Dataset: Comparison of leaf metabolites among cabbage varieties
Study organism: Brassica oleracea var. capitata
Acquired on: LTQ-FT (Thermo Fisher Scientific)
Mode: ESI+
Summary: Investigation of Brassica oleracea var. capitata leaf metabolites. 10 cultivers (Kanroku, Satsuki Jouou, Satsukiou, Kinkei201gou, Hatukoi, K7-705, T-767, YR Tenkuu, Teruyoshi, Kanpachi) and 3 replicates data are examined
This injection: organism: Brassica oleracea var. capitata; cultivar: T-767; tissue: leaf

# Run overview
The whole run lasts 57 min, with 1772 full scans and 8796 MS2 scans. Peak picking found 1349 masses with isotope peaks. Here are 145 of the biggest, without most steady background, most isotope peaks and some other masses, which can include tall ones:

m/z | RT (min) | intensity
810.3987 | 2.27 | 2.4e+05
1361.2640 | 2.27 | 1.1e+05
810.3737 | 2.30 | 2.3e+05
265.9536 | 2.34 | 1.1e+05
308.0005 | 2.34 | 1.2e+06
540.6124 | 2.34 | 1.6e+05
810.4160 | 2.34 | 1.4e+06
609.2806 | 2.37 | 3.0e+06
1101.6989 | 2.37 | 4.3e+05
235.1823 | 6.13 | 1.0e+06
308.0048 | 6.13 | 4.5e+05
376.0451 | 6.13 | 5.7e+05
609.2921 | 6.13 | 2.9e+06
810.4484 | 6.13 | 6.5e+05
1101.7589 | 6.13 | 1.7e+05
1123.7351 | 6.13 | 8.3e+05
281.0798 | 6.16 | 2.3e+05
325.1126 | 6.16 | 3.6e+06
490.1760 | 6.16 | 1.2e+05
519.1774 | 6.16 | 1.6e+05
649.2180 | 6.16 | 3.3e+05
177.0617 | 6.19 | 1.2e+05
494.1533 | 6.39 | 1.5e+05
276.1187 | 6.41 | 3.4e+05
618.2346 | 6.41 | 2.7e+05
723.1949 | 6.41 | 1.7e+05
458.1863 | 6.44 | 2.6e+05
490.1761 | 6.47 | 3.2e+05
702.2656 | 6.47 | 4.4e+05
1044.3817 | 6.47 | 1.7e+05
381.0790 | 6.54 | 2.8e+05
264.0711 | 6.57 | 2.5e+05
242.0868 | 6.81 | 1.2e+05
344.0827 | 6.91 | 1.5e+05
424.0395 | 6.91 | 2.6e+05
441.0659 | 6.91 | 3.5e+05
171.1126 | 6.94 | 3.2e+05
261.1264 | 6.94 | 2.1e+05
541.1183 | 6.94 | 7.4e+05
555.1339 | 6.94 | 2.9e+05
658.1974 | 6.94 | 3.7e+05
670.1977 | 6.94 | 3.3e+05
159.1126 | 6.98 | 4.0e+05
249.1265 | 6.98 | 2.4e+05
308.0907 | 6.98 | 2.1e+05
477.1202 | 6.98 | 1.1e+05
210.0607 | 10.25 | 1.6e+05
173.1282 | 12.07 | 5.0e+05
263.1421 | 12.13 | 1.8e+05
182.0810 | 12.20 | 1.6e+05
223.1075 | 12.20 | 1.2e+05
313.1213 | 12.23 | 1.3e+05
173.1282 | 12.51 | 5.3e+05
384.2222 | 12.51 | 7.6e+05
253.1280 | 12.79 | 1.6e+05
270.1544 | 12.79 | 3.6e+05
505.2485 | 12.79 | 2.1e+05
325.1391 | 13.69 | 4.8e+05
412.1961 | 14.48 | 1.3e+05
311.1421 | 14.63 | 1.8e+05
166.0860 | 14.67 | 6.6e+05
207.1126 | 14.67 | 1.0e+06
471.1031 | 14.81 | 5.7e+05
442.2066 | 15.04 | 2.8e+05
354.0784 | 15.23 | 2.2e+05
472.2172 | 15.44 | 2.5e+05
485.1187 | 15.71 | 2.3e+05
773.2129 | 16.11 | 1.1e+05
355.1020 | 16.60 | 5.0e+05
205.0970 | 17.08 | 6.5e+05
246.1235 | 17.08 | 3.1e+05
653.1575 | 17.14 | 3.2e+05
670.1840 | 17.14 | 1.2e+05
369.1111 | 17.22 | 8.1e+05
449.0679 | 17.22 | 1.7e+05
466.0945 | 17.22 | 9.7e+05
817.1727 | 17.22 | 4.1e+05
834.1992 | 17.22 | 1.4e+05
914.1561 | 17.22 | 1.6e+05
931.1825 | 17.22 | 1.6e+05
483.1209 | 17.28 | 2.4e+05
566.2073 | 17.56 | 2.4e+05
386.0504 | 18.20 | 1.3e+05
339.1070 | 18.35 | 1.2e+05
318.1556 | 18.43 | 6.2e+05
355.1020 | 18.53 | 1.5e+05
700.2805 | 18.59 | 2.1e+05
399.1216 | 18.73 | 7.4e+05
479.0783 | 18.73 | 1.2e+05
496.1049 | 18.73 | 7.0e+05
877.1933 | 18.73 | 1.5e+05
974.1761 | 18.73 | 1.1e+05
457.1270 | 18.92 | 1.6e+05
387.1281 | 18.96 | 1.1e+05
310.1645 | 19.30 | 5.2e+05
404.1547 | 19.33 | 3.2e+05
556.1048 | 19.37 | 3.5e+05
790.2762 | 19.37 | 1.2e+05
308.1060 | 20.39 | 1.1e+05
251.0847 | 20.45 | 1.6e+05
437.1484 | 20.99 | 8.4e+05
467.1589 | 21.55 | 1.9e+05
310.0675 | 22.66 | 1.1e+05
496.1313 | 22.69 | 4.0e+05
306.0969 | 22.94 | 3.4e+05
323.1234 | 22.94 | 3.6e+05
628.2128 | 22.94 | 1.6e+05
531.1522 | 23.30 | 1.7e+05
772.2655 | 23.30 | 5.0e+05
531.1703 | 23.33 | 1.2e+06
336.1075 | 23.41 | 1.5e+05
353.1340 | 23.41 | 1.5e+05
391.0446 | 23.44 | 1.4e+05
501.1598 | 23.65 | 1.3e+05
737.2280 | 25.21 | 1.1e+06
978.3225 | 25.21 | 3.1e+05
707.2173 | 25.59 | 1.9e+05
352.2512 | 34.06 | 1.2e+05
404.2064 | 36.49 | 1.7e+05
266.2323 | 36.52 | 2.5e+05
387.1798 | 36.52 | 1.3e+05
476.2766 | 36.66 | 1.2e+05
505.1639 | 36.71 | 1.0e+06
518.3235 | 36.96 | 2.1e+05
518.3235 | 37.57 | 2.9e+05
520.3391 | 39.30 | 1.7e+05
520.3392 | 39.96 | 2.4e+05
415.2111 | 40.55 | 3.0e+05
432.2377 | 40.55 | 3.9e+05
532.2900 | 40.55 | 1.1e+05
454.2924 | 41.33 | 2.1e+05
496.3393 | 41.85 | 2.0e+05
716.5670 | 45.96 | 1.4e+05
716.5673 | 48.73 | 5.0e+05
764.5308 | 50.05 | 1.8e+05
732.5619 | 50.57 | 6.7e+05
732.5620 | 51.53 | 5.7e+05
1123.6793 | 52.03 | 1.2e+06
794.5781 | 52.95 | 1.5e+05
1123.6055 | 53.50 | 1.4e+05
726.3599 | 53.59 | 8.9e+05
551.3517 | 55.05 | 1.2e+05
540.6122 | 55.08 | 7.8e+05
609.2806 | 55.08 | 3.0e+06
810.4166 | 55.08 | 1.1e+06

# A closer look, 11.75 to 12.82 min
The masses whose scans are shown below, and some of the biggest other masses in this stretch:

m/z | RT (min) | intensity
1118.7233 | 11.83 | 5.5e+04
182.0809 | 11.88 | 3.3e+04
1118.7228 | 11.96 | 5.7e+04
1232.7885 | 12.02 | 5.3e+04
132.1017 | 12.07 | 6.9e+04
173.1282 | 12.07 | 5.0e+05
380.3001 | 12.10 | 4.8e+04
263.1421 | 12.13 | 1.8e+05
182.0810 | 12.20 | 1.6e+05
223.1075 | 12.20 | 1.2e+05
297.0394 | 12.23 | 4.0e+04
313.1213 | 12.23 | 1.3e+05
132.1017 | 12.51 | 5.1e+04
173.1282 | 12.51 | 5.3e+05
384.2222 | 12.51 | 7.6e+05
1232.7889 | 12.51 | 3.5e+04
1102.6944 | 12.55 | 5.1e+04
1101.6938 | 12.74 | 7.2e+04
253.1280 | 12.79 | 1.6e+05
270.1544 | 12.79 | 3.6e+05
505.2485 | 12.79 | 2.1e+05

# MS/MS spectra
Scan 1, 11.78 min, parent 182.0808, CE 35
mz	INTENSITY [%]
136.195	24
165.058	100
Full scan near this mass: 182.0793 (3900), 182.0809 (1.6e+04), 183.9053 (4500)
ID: Ion formula C9H12NO3+; adduct and structure open. A better scan would help confirm this.

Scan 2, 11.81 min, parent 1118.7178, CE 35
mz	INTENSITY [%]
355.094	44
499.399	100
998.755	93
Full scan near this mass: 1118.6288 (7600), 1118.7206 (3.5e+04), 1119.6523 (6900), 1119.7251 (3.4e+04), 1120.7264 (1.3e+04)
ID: Tentative composition C60H96N9O11+. This ion alone may not settle the call.

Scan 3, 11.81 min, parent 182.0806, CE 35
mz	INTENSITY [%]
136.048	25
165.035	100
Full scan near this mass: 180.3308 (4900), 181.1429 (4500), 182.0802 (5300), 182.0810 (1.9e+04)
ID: Ion formula C9H12NO3+; adduct and structure open. A better scan would help confirm this. Some main peaks are unassigned, so the spectrum may be mixed.

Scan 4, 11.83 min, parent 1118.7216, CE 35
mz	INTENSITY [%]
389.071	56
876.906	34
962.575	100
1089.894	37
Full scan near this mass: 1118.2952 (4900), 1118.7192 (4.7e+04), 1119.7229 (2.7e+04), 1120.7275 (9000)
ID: [M+NH4]+ of C60H92N8O11; a weak lead is Aureobasidin A, CCC(C)C1NC(=O)C2CCCN2C(=O)C(Cc2ccccc2)N(C)C(=O)C(Cc2ccccc2)NC(=O)C(C(C)C)N(C)C(=O)C(C(C)CC)OC(=O)C(C(C)(C)O)N(C)C(=O)C(CC(C)C)NC(=O)C(C(C)C)N(C)C1=O or something close to it. This ion alone may not settle the call.
Annotated peaks: 962.575 C50H76N9O10+

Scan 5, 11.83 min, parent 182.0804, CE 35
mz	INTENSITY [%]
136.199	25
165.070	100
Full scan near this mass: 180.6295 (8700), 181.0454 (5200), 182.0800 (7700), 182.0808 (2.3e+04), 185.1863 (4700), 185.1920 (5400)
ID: Ion formula C9H12NO3+; adduct and structure open. A better scan would help confirm this. Some main peaks are unassigned, so the spectrum may be mixed.

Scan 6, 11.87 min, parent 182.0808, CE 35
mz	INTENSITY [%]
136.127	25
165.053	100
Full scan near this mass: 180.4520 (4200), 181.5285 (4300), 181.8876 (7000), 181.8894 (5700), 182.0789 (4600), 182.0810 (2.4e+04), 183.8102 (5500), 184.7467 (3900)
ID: Ion formula C9H12NO3+; adduct and structure open. A better scan would help confirm this.
Annotated peaks: 165.053 C9H9O3+ (loss of NH3)

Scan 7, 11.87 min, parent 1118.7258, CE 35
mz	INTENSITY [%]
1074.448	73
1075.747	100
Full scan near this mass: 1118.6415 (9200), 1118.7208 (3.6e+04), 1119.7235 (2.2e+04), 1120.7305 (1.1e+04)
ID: Tentative composition C60H96N9O11+. This ion alone may not settle the call. Some main peaks are unassigned, so the spectrum may be mixed.

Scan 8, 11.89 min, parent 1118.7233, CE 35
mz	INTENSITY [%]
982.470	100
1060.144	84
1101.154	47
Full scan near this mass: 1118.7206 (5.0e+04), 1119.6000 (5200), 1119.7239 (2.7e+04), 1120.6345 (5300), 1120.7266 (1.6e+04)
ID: Tentative composition C60H96N9O11+. This ion alone may not settle the call. Some main peaks are unassigned, so the spectrum may be mixed.

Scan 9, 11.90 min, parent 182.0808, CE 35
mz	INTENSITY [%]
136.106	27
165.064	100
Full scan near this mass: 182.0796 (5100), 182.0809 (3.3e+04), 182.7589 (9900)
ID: Tentative composition C9H12NO3+. Some main peaks are unassigned, so the spectrum may be mixed.

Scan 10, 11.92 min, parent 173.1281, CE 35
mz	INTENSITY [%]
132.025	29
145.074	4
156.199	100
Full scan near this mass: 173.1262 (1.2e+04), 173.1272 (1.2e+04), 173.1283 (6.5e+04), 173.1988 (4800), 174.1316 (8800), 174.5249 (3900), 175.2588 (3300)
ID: Ion formula C8H17N2O2+; adduct and structure open. A better scan would help confirm this. Some main peaks are unassigned, so the spectrum may be mixed.

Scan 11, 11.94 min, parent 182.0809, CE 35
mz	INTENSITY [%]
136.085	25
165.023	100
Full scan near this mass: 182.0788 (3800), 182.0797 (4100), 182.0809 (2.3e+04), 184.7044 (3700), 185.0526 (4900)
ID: Ion formula C9H12NO3+; adduct and structure open. A better scan would help confirm this. Some main peaks are unassigned, so the spectrum may be mixed.

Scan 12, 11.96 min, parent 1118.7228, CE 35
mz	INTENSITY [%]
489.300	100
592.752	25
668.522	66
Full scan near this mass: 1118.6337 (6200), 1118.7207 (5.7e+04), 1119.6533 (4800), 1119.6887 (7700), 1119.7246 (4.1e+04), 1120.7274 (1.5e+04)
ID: Tentative composition C60H96N9O11+. This ion alone may not settle the call.

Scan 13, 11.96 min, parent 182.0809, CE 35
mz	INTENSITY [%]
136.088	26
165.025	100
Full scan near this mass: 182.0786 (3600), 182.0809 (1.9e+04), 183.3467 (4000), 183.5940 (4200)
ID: Ion formula C9H12NO3+; adduct and structure open. A better scan would help confirm this. Some main peaks are unassigned, so the spectrum may be mixed.

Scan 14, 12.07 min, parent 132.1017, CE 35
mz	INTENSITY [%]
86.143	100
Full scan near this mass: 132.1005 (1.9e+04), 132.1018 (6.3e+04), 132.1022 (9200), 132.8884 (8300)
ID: Tentative composition C6H14NO2+. A better scan would help confirm this. Some main peaks are unassigned, so the spectrum may be mixed.

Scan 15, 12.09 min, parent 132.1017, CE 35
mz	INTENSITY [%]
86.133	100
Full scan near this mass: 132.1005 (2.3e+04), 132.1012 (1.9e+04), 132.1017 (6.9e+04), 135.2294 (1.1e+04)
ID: Tentative composition C6H14NO2+. A better scan would help confirm this. Some main peaks are unassigned, so the spectrum may be mixed.

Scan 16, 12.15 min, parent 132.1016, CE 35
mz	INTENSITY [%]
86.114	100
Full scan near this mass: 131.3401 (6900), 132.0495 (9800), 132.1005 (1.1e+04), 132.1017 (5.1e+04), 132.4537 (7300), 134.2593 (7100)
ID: Tentative composition C6H14NO2+. A better scan would help confirm this. Some main peaks are unassigned, so the spectrum may be mixed.

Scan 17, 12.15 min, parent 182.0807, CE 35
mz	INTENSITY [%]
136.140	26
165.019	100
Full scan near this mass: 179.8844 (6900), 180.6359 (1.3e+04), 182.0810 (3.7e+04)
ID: Ion formula C9H12NO3+; adduct and structure open. A better scan would help confirm this. Some main peaks are unassigned, so the spectrum may be mixed.

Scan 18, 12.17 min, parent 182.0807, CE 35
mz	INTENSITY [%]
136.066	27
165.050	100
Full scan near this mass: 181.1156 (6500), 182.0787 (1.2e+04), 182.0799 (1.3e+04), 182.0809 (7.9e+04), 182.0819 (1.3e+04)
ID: Ion formula C9H12NO3+; adduct and structure open. A better scan would help confirm this. Some main peaks are unassigned, so the spectrum may be mixed.

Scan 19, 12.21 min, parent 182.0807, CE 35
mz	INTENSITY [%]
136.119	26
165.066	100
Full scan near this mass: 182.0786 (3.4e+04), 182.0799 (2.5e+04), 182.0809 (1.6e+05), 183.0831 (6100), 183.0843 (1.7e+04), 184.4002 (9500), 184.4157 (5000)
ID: Tentative composition C9H12NO3+. Some main peaks are unassigned, so the spectrum may be mixed.

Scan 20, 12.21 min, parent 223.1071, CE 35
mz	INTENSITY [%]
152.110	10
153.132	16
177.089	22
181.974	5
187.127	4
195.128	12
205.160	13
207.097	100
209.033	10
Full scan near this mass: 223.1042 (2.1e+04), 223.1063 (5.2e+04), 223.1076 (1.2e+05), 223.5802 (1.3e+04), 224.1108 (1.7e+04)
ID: Tentative composition C11H15N2O3+. This ion alone may not settle the call. Some main peaks are unassigned, so the spectrum may be mixed.

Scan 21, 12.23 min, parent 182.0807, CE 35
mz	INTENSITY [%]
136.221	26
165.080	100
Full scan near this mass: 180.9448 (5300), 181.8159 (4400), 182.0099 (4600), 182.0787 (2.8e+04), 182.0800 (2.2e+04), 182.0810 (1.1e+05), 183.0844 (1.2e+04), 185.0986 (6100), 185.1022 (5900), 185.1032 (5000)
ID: Tentative composition C9H12NO3+. A better scan would help confirm this. Some main peaks are unassigned, so the spectrum may be mixed.

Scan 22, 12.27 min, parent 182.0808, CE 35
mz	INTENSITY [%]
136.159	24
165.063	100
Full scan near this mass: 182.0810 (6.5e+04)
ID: Ion formula C9H12NO3+; adduct and structure open. A better scan would help confirm this. Some main peaks are unassigned, so the spectrum may be mixed.

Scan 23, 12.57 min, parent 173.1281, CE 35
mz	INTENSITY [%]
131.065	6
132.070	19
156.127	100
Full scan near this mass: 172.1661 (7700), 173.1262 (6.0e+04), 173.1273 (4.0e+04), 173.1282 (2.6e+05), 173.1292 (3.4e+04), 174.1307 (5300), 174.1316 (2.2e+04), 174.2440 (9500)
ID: Tentative composition C8H17N2O2+. This ion alone may not settle the call.

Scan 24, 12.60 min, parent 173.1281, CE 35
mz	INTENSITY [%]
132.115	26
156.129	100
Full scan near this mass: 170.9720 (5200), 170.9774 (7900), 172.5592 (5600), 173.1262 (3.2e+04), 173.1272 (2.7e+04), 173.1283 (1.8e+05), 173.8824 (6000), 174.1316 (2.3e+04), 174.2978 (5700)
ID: Tentative composition C8H17N2O2+. This ion alone may not settle the call. Some main peaks are unassigned, so the spectrum may be mixed.

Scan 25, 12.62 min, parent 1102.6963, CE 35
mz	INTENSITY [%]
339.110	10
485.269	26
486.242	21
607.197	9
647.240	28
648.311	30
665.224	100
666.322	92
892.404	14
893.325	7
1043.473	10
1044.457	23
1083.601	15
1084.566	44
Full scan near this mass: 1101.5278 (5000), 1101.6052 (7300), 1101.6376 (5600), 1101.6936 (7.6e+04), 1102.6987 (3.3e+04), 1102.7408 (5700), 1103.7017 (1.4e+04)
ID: [M+H]+ of C60H92N8O11; a weak lead is Aureobasidin A, CCC(C)C1NC(=O)C2CCCN2C(=O)C(Cc2ccccc2)N(C)C(=O)C(Cc2ccccc2)NC(=O)C(C(C)C)N(C)C(=O)C(C(C)CC)OC(=O)C(C(C)(C)O)N(C)C(=O)C(CC(C)C)NC(=O)C(C(C)C)N(C)C1=O or something close to it. What was isolated is the M+1 isotope of that ion.

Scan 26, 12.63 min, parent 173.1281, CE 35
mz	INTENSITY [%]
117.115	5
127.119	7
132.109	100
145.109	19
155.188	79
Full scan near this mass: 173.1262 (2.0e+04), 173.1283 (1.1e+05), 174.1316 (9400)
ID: Tentative composition C8H17N2O2+. This ion alone may not settle the call. Some main peaks are unassigned, so the spectrum may be mixed.

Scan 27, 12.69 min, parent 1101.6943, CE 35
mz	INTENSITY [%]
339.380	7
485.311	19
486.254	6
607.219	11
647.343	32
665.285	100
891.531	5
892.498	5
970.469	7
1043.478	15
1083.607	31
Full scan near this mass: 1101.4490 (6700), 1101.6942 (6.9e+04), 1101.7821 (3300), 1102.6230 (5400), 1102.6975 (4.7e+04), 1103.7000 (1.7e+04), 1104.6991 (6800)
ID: [M+H]+ of C60H92N8O11; a weak lead is Aureobasidin A, CCC(C)C1NC(=O)C2CCCN2C(=O)C(Cc2ccccc2)N(C)C(=O)C(Cc2ccccc2)NC(=O)C(C(C)C)N(C)C(=O)C(C(C)CC)OC(=O)C(C(C)(C)O)N(C)C(=O)C(CC(C)C)NC(=O)C(C(C)C)N(C)C1=O or something close to it.
Annotated peaks: 892.498 C48H70N5O11+

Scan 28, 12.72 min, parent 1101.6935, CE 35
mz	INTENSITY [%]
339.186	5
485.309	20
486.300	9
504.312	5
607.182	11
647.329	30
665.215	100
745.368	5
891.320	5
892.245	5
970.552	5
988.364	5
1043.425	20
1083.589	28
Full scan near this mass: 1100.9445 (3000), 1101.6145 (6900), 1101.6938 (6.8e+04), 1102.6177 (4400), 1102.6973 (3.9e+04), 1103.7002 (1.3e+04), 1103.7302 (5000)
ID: [M+H]+ of C60H92N8O11; a weak lead is Aureobasidin A, CCC(C)C1NC(=O)C2CCCN2C(=O)C(Cc2ccccc2)N(C)C(=O)C(Cc2ccccc2)NC(=O)C(C(C)C)N(C)C(=O)C(C(C)CC)OC(=O)C(C(C)(C)O)N(C)C(=O)C(CC(C)C)NC(=O)C(C(C)C)N(C)C1=O or something close to it. A better scan would help confirm this.
Annotated peaks: 607.182 C28H27N6O10+; 665.215 C31H33N6O11+; 970.552 C54H76N5O11+

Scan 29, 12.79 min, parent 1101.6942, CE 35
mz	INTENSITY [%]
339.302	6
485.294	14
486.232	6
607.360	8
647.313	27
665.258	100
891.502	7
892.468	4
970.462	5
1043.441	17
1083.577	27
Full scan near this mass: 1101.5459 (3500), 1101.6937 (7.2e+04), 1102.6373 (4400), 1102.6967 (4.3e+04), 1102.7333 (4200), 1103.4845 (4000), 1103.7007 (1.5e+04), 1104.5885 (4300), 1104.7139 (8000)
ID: [M+H]+ of C60H92N8O11; a weak lead is Aureobasidin A, CCC(C)C1NC(=O)C2CCCN2C(=O)C(Cc2ccccc2)N(C)C(=O)C(Cc2ccccc2)NC(=O)C(C(C)C)N(C)C(=O)C(C(C)CC)OC(=O)C(C(C)(C)O)N(C)C(=O)C(CC(C)C)NC(=O)C(C(C)C)N(C)C1=O or something close to it. A better scan would help confirm this.
Annotated peaks: 665.258 C32H37N6O10+; 891.502 C46H67N8O10+

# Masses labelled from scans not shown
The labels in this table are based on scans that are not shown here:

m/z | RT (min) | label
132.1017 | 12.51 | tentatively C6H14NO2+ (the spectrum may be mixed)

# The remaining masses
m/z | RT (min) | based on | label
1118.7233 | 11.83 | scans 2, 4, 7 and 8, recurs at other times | tentatively Aureobasidin A or an isomer, C60H92N8O11 [M+NH4]+ (perhaps background, or a peak's tail)
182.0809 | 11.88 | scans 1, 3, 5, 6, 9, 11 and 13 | probably C9H12NO3+
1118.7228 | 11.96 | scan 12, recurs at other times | tentatively C60H96N9O11+ (perhaps background, or a peak's tail)
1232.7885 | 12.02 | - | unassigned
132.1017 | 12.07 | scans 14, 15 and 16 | tentatively C6H14NO2+ (the spectrum may be mixed)
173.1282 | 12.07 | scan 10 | probably C8H17N2O2+ (the spectrum may be mixed)
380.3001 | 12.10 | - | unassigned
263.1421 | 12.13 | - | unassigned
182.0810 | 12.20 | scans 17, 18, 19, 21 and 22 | probably C9H12NO3+ (the spectrum may be mixed)
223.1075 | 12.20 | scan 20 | tentatively C11H15N2O3+ (the spectrum may be mixed)
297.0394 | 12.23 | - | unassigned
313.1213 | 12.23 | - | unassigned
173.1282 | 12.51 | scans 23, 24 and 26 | tentatively C8H17N2O2+
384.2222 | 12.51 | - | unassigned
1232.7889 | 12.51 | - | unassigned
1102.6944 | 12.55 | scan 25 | perhaps an isotope peak of C60H93N8O11+
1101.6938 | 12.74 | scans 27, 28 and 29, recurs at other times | tentatively Aureobasidin A or an isomer, C60H92N8O11 [M+H]+ (perhaps background, or a peak's tail)
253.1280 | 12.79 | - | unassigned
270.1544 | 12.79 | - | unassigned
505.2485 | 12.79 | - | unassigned